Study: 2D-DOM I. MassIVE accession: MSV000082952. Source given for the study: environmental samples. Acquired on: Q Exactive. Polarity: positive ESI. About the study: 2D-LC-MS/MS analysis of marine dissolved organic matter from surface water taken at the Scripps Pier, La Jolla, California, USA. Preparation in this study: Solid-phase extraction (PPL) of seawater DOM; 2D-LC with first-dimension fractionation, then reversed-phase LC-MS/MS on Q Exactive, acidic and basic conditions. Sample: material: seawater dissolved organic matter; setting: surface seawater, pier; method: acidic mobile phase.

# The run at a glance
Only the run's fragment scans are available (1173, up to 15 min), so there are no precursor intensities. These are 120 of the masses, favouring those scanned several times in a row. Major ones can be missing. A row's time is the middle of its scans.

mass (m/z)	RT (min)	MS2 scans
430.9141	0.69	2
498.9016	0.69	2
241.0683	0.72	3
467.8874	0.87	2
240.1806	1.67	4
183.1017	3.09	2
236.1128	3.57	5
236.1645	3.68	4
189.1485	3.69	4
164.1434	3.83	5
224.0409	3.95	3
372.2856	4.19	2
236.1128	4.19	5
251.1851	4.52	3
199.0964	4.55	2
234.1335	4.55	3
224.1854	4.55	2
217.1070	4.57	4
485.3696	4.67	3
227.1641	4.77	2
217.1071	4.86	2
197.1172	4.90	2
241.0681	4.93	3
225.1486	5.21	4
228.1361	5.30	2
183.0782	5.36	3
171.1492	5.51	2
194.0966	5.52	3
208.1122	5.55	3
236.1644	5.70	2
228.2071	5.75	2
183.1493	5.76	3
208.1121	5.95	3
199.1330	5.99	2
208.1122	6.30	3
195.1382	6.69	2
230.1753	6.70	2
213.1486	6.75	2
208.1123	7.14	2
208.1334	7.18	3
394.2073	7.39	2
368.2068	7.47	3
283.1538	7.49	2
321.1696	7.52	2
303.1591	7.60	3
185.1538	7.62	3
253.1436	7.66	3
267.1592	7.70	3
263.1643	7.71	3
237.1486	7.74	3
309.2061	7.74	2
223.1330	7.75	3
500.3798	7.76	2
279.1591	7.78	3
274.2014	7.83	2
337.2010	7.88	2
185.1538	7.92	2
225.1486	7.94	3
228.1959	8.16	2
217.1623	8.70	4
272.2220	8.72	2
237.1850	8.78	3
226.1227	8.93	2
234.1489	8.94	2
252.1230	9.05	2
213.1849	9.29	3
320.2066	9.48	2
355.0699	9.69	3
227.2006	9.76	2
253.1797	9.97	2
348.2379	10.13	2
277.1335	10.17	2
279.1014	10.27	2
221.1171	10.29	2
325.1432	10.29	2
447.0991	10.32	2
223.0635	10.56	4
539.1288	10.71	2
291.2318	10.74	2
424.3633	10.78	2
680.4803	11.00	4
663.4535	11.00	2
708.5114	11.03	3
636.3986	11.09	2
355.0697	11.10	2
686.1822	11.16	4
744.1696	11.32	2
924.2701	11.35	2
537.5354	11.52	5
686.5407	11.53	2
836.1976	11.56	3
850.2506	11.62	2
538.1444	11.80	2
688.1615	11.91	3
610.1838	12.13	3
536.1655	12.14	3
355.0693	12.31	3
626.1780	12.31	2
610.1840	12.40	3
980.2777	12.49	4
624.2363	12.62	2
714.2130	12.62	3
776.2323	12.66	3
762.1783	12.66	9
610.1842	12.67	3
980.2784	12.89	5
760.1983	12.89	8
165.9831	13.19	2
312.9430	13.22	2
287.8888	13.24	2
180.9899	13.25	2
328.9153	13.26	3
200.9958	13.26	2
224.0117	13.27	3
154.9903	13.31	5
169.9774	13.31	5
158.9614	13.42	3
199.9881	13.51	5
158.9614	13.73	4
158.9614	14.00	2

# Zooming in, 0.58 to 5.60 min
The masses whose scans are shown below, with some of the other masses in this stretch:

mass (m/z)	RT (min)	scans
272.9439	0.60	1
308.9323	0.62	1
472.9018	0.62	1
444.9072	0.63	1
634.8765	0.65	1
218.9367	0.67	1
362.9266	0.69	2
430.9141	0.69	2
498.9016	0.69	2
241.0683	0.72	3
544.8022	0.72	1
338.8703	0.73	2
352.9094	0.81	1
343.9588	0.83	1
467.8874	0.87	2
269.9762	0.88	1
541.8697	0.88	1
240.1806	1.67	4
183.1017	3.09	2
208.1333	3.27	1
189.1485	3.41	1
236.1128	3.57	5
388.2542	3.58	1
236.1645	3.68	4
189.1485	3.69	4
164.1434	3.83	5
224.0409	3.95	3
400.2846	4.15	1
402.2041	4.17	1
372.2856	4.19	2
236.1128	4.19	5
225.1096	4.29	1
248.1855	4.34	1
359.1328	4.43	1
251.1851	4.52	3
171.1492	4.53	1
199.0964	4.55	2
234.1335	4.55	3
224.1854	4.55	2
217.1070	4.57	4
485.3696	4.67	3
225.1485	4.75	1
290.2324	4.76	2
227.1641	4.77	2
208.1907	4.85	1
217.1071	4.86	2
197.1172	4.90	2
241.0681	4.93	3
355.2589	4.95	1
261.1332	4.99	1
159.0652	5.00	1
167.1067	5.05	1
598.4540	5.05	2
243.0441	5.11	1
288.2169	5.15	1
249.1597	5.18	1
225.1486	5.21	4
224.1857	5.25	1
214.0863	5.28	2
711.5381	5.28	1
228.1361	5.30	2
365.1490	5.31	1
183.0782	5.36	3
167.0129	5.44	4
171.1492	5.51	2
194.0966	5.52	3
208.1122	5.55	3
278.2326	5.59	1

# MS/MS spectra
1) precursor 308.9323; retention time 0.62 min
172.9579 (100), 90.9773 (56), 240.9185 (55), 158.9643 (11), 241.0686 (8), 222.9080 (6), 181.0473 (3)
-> Reads as inorganic or metal-containing ion.

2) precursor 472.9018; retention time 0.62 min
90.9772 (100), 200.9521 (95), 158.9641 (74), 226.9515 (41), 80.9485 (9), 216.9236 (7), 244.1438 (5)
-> Reads as inorganic or metal-containing ion.

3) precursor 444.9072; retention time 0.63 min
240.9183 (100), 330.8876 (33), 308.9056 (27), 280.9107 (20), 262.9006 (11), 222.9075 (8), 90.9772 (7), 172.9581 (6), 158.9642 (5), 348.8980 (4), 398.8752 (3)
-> Reads as inorganic or metal-containing ion.

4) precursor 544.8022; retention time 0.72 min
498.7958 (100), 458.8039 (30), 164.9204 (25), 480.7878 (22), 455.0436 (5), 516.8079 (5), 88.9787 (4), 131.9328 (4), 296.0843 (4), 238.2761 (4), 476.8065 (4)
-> Reads as inorganic or metal-containing ion.

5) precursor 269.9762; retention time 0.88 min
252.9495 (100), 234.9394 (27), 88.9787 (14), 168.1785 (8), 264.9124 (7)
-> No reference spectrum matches. No confident formula. Mass differences fit NH3 to 252.9495, H2O + NH3 to 234.9394.

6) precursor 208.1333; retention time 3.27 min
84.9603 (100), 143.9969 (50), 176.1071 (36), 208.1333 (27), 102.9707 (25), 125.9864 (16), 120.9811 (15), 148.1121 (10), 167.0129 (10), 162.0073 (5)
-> Ion formula probably C12H18NO2+. The call may need more than this one scan. Some main peaks are unassigned, so the spectrum may be mixed.

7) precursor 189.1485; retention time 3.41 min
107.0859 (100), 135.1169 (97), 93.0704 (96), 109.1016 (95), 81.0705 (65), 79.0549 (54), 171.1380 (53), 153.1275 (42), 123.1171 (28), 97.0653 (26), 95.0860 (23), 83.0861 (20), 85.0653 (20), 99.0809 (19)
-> Ion C10H21O3+, likely [M+H]+ of C10H20O3; structure open.
Annotated peaks: 79.0549 = C6H7+; 81.0705 = C6H9+; 83.0861 = C6H11+ loss of C4H10O3; 85.0653 = C5H9O+ loss of C5H12O2; 93.0704 = C7H9+; 95.0860 = C7H11+; 97.0653 = C6H9O+; 99.0809 = C6H11O+ loss of C4H10O2; 107.0859 = C8H11+; 109.1016 = C8H13+; 123.1171 = C9H15+; 135.1169 = C10H15+ loss of 3 H2O; 153.1275 = C10H17O+ loss of 2 H2O; 171.1380 = C10H19O2+ loss of H2O

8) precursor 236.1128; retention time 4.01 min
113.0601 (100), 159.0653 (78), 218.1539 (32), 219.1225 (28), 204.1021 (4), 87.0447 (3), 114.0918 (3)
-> The ion is C9H18NO6+.
Annotated peaks: 113.0601 = C6H9O2+ loss of C3H9NO4; 159.0653 = C7H11O4+ loss of C2H7NO2

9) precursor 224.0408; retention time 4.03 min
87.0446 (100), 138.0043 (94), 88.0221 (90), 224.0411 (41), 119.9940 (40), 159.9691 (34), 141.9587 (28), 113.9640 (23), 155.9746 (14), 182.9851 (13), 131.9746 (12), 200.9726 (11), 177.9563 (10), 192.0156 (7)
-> Ion C7H14NO3S2+, likely [M+H]+ of C7H13NO3S2; structure open.
Annotated peaks: 87.0446 = C4H7O2+ loss of C3H7NOS2; 88.0221 = C3H6NS+ loss of C4H8O3S; 113.9640 = C3NO2S+; 119.9940 = C3H6NS2+ loss of C4H8O3; 131.9746 = C3H2NO3S+; 138.0043 = C3H8NOS2+ loss of C4H6O2; 192.0156 = C6H10NO2S2+ loss of CH4O; 224.0411 = C7H14NO3S2+ precursor

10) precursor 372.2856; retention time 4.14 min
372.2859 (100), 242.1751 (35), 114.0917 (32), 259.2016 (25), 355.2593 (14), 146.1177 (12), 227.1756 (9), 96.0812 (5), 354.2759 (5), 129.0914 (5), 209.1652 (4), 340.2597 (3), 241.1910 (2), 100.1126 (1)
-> Ion C19H38N3O4+, likely [M+H]+ of C19H37N3O4; structure open.
Possible structures for C19H37N3O4 [M+H]+ (probability): 0.21 COC(=O)CCCCCNC(=O)CCCCCNC(=O)CCCCCN (in silico); 0.79 something else
Annotated peaks: 96.0812 = C6H10N+; 100.1126 = C6H14N+; 114.0917 = C6H12NO+; 129.0914 = C7H13O2+; 146.1177 = C7H16NO2+; 209.1652 = C12H21N2O+ loss of C7H17NO3; 227.1756 = C12H23N2O2+ loss of C7H15NO2; 241.1910 = C13H25N2O2+ loss of C6H13NO2; 242.1751 = C13H24NO3+ loss of C6H14N2O; 259.2016 = C13H27N2O3+ loss of C6H11NO; 340.2597 = C18H34N3O3+ loss of CH4O; 354.2759 = C19H36N3O3+ loss of H2O; 355.2593 = C19H35N2O4+ loss of NH3; 372.2859 = C19H38N3O4+ precursor

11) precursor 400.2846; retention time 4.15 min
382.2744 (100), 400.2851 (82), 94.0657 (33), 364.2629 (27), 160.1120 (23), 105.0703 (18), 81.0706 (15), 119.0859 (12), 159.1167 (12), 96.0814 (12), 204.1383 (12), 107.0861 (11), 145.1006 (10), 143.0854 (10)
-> Ion C25H38NO3+, likely [M+H]+ of C25H37NO3; structure open.
Annotated peaks: 81.0706 = C6H9+; 94.0657 = C6H8N+; 96.0814 = C6H10N+; 105.0703 = C8H9+; 107.0861 = C8H11+; 119.0859 = C9H11+; 143.0854 = C11H11+; 145.1006 = C11H13+; 159.1167 = C12H15+; 160.1120 = C11H14N+; 204.1383 = C13H18NO+ loss of C12H20O2; 382.2744 = C25H36NO2+ loss of H2O; 400.2851 = C25H38NO3+ precursor

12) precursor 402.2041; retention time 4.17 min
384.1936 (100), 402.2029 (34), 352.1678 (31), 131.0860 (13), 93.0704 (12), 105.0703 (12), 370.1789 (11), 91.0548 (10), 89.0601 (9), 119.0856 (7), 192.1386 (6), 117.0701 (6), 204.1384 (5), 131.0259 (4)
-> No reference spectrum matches. Ranked ion formulas (unconfirmed): C19H33NO6P+, score 0.72; C24H29NNaO3+, score 0.09. Top candidate: [M+H]+ of C19H32NO6P. If C19H33NO6P+: peaks explained: 384.1936 C19H31NO5P+, 370.1789 C18H29NO5P+, 352.1678 C18H27NO4P+, 204.1384 C13H18NO+, 192.1386 C12H18NO+, 131.0860 C10H11+, 119.0856 C9H11+, 117.0701 C9H9+, 105.0703 C8H9+, 93.0704 C7H9+, 91.0548 C7H7+, 89.0601 C4H9O2+. Mass differences fit H2O to 384.1936, CH4O to 370.1789.

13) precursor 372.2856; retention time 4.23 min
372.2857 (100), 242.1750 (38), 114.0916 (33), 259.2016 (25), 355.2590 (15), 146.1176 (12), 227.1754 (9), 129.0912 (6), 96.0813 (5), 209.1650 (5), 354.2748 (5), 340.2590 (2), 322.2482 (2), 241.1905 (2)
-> Ion C19H38N3O4+, likely [M+H]+ of C19H37N3O4; structure open.
Possible structures for C19H37N3O4 [M+H]+ (probability): 0.21 COC(=O)CCCCCNC(=O)CCCCCNC(=O)CCCCCN (in silico); 0.79 something else
Annotated peaks: 96.0813 = C6H10N+; 114.0916 = C6H12NO+; 129.0912 = C7H13O2+; 146.1176 = C7H16NO2+; 209.1650 = C12H21N2O+ loss of C7H17NO3; 227.1754 = C12H23N2O2+ loss of C7H15NO2; 242.1750 = C13H24NO3+ loss of C6H14N2O; 259.2016 = C13H27N2O3+ loss of C6H11NO; 354.2748 = C19H36N3O3+ loss of H2O; 355.2590 = C19H35N2O4+ loss of NH3; 372.2857 = C19H38N3O4+ precursor

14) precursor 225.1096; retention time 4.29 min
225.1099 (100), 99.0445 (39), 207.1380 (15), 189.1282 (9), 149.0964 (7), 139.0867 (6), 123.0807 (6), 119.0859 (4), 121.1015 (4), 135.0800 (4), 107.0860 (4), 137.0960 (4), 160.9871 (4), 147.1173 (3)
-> Ion formula probably C10H18NaO4+. The call may need more than this one scan.
Annotated peaks: 99.0445 = C5H7O2+ loss of C5H11NaO2; 107.0860 = C8H11+; 119.0859 = C9H11+; 121.1015 = C9H13+; 123.0807 = C8H11O+; 135.0800 = C9H11O+; 137.0960 = C9H13O+; 149.0964 = C10H13O+; 225.1099 = C10H18NaO4+ precursor

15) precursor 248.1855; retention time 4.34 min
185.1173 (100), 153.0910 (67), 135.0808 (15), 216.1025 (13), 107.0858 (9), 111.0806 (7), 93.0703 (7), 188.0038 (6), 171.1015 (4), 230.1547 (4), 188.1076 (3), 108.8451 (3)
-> Ion formula probably C12H26NO4+.
Annotated peaks: 93.0703 = C7H9+; 107.0858 = C8H11+; 111.0806 = C7H11O+; 135.0808 = C9H11O+; 153.0910 = C9H13O2+; 171.1015 = C9H15O3+; 185.1173 = C10H17O3+

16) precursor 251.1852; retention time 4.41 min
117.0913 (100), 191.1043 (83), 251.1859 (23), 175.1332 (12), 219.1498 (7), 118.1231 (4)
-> Ion C12H27O5+, likely [M+H]+ of C12H26O5; structure open. Likely class: Organooxygen compounds.
Possible structures for C12H26O5 [M+H]+ (probability): 0.18 Tetrapropylene glycol, CC(O)COC(C)COC(C)COC(C)CO; 0.10 3-[3-[3-(3-hydroxypropoxy)propoxy]propoxy]propan-1-ol, OCCCOCCCOCCCOCCCO; 0.05 CC(O)COCC(C)OC(C)COCC(C)O; 0.05 CC(O)COC(C)COCC(C)OCC(C)O; 0.62 something else
Annotated peaks: 117.0913 = C6H13O2+ loss of C6H14O3; 175.1332 = C9H19O3+ loss of C3H8O2; 251.1859 = C12H27O5+ precursor

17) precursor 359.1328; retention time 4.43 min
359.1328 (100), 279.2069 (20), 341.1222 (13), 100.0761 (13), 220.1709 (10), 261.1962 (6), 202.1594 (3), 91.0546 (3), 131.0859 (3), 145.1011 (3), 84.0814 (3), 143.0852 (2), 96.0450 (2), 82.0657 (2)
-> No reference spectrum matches. No confident formula. Mass differences fit H2O to 341.1222. By mass alone: 145.1011 C11H13+, 131.0859 C10H11+, 100.0761 C5H10NO+, 96.0450 C5H6NO+, 91.0546 C7H7+, 84.0814 C5H10N+, 82.0657 C5H8N+.

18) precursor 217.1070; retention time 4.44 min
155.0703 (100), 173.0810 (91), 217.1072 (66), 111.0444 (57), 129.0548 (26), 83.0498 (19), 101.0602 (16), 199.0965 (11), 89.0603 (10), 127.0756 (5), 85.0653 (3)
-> The ion is C10H17O5+.
Annotated peaks: 83.0498 = C5H7O+ loss of C5H10O4; 89.0603 = C4H9O2+ loss of C6H8O3; 101.0602 = C5H9O2+ loss of C5H8O3; 111.0444 = C6H7O2+ loss of C4H10O3; 127.0756 = C7H11O2+ loss of C3H6O3; 129.0548 = C6H9O3+ loss of C4H8O2; 155.0703 = C8H11O3+ loss of C2H6O2; 173.0810 = C8H13O4+ loss of C2H4O; 199.0965 = C10H15O4+ loss of H2O; 217.1072 = C10H17O5+ precursor

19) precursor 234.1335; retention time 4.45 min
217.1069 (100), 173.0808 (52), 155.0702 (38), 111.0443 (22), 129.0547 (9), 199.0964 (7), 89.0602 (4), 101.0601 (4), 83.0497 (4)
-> The ion is C10H20NO5+.
Annotated peaks: 89.0602 = C4H9O2+ loss of C6H11NO3; 101.0601 = C5H9O2+ loss of C5H11NO3; 111.0443 = C6H7O2+; 129.0547 = C6H9O3+ loss of C4H11NO2; 155.0702 = C8H11O3+; 173.0808 = C8H13O4+ loss of C2H7NO; 199.0964 = C10H15O4+ loss of H2O + NH3; 217.1069 = C10H17O5+ loss of NH3

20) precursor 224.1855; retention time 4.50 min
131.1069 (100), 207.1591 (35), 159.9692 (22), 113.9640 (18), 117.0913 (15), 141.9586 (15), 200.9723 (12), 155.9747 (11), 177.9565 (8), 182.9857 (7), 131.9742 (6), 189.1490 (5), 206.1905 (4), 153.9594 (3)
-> Ion C10H26NO4+, likely [M+NH4]+ of C10H22O4; structure open.
Possible structures for C10H22O4 [M+NH4]+ (probability): 0.14 COCC(C)OCC(C)OCC(C)O; 0.05 3-[3-(3-methoxypropoxy)propoxy]propan-1-ol, COCCCOCCCOCCCO; 0.81 something else
Annotated peaks: 117.0913 = C6H13O2+; 131.1069 = C7H15O2+; 189.1490 = C10H21O3+ loss of H2O + NH3; 207.1591 = C10H23O4+ loss of NH3

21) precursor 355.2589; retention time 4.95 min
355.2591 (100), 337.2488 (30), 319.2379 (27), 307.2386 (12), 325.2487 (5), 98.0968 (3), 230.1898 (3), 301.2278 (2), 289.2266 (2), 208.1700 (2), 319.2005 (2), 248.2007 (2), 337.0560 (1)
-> The ion is C19H35N2O4+. May be an in-source fragment.
Annotated peaks: 98.0968 = C6H12N+; 208.1700 = C13H22NO+ loss of C6H13NO3; 248.2007 = C16H26NO+ loss of C3H9NO3; 301.2278 = C19H29N2O+ loss of 3 H2O; 307.2386 = C18H31N2O2+ loss of CH4O2; 319.2379 = C19H31N2O2+ loss of 2 H2O; 325.2487 = C18H33N2O3+ loss of CH2O; 337.2488 = C19H33N2O3+ loss of H2O; 355.2591 = C19H35N2O4+ precursor

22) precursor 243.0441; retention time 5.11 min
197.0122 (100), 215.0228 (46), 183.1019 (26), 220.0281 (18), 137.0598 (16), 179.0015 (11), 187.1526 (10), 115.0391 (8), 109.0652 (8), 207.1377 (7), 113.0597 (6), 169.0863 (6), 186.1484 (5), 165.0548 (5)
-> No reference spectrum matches. No confident formula. By mass alone: 115.0391 C5H7O3+, 113.0597 C6H9O2+, 109.0652 C7H9O+.

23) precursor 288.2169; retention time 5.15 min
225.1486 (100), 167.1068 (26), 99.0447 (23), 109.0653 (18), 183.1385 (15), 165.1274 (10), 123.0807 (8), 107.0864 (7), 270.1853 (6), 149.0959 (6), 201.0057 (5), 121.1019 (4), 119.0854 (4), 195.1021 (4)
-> Ion C15H30NO4+, likely [M+NH4]+ of C15H26O4; structure open.
Annotated peaks: 99.0447 = C5H7O2+ loss of C10H23NO2; 107.0864 = C8H11+; 109.0653 = C7H9O+; 121.1019 = C9H13+; 123.0807 = C8H11O+; 149.0959 = C10H13O+; 183.1385 = C11H19O2+ loss of C4H11NO2; 225.1486 = C13H21O3+

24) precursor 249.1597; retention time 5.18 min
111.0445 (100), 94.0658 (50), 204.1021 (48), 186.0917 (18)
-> Ion formula probably C14H21N2O2+.
Annotated peaks: 94.0658 = C6H8N+ loss of C8H13NO2; 111.0445 = C6H7O2+ loss of C8H14N2; 186.0917 = C12H12NO+; 204.1021 = C12H14NO2+ loss of C2H7N

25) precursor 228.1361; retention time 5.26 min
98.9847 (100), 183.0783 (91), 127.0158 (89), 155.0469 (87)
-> Ion C8H23NO4P+, likely [M+NH4]+ of C8H19O4P; structure open.
Possible structures for C8H19O4P [M+NH4]+ (probability): 0.40 butyl diethyl phosphate, CCCCOP(=O)(OCC)OCC; 0.03 diethyl 2-methylpropyl phosphate, CCOP(=O)(OCC)OCC(C)C; 0.57 something else
Annotated peaks: 98.9847 = H4O4P+ loss of C8H19N; 127.0158 = C2H8O4P+ loss of C6H15N; 155.0469 = C4H12O4P+ loss of C4H11N; 183.0783 = C6H16O4P+ loss of C2H7N

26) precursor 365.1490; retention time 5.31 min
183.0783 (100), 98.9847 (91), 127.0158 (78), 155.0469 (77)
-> The ion is C12H31O8P2+.
Annotated peaks: 98.9847 = H4O4P+; 127.0158 = C2H8O4P+; 155.0469 = C4H12O4P+; 183.0783 = C6H16O4P+ loss of C6H15O4P

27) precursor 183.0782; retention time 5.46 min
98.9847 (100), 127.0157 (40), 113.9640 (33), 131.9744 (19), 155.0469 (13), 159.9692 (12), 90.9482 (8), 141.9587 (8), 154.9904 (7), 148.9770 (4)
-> Best structure, with high confidence: Triethyl phosphate, CCOP(=O)(OCC)OCC (C6H15O4P, [M+H]+).
Possible structures for C6H15O4P [M+H]+ (probability): 0.97 Triethyl phosphate, CCOP(=O)(OCC)OCC; 0.03 something else
Annotated peaks: 98.9847 = H4O4P+ loss of C6H12; 127.0157 = C2H8O4P+ loss of C4H8; 155.0469 = C4H12O4P+ loss of C2H4

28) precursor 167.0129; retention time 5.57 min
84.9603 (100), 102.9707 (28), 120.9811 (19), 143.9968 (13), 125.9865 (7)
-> Reads as inorganic or metal-containing ion.

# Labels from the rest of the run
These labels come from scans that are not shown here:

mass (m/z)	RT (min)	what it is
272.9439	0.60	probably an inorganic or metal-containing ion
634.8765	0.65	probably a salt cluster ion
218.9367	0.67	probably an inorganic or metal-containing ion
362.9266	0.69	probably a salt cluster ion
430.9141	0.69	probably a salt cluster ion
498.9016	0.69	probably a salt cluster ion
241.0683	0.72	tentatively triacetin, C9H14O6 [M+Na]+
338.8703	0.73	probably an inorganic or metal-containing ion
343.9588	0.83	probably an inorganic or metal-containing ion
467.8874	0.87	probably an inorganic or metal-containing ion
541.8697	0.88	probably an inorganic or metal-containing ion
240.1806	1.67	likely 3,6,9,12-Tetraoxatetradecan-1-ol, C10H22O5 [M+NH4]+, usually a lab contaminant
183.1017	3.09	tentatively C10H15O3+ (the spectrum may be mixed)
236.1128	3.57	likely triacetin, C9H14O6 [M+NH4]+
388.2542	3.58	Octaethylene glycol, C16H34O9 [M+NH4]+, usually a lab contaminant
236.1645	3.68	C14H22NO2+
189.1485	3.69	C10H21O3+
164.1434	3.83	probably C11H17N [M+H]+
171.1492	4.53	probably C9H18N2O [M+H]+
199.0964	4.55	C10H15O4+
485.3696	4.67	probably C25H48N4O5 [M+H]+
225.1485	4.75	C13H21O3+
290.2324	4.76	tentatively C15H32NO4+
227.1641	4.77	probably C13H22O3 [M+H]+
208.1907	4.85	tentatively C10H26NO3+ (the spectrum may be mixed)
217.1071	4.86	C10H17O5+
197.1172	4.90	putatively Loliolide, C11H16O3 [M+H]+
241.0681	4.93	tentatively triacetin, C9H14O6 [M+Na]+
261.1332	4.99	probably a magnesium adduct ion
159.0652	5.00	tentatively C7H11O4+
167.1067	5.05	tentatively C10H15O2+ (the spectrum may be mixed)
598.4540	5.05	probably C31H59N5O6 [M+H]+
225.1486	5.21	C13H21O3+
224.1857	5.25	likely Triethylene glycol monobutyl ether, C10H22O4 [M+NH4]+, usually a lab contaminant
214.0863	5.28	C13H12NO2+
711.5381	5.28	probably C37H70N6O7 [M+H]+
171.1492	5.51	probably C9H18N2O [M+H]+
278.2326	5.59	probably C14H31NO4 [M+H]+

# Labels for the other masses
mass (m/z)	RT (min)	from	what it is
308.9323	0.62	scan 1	probably an inorganic or metal-containing ion
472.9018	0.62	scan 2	probably an inorganic or metal-containing ion
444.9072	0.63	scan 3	probably an inorganic or metal-containing ion
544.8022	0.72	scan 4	probably an inorganic or metal-containing ion
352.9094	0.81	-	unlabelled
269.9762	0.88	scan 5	unlabelled
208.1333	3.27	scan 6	tentatively C12H18NO2+ (the spectrum may be mixed)
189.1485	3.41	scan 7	probably C10H20O3 [M+H]+
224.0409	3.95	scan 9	probably C7H13NO3S2 [M+H]+
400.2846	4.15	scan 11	probably C25H37NO3 [M+H]+
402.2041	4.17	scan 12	unlabelled
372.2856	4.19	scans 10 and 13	probably C19H37N3O4 [M+H]+
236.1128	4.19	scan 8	C9H18NO6+
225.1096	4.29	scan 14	tentatively C10H18NaO4+
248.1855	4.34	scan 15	tentatively C12H26NO4+
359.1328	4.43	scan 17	unlabelled
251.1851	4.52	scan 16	probably C12H26O5 [M+H]+
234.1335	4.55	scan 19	C10H20NO5+
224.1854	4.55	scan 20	probably C10H22O4 [M+NH4]+
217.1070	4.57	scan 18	C10H17O5+
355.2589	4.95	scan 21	C19H35N2O4+
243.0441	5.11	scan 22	unlabelled
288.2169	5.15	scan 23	probably C15H26O4 [M+NH4]+
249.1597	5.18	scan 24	tentatively C14H21N2O2+
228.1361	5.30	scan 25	probably C8H19O4P [M+NH4]+
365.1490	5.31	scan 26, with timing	probably [2M+H]+ of the molecule that gives 183.0782 (Triethyl phosphate), usually a lab contaminant
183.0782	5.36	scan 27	Triethyl phosphate, C6H15O4P [M+H]+, usually a lab contaminant
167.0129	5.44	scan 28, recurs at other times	probably an inorganic or metal-containing ion (perhaps background, or a peak's tail)
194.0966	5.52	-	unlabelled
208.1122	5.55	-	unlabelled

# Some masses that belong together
- At 5.36 min, 2 masses probably come from one molecule, Triethyl phosphate (C6H15O4P), usually a lab contaminant: 183.0782 [M+H]+ and 365.1490 [2M+H]+.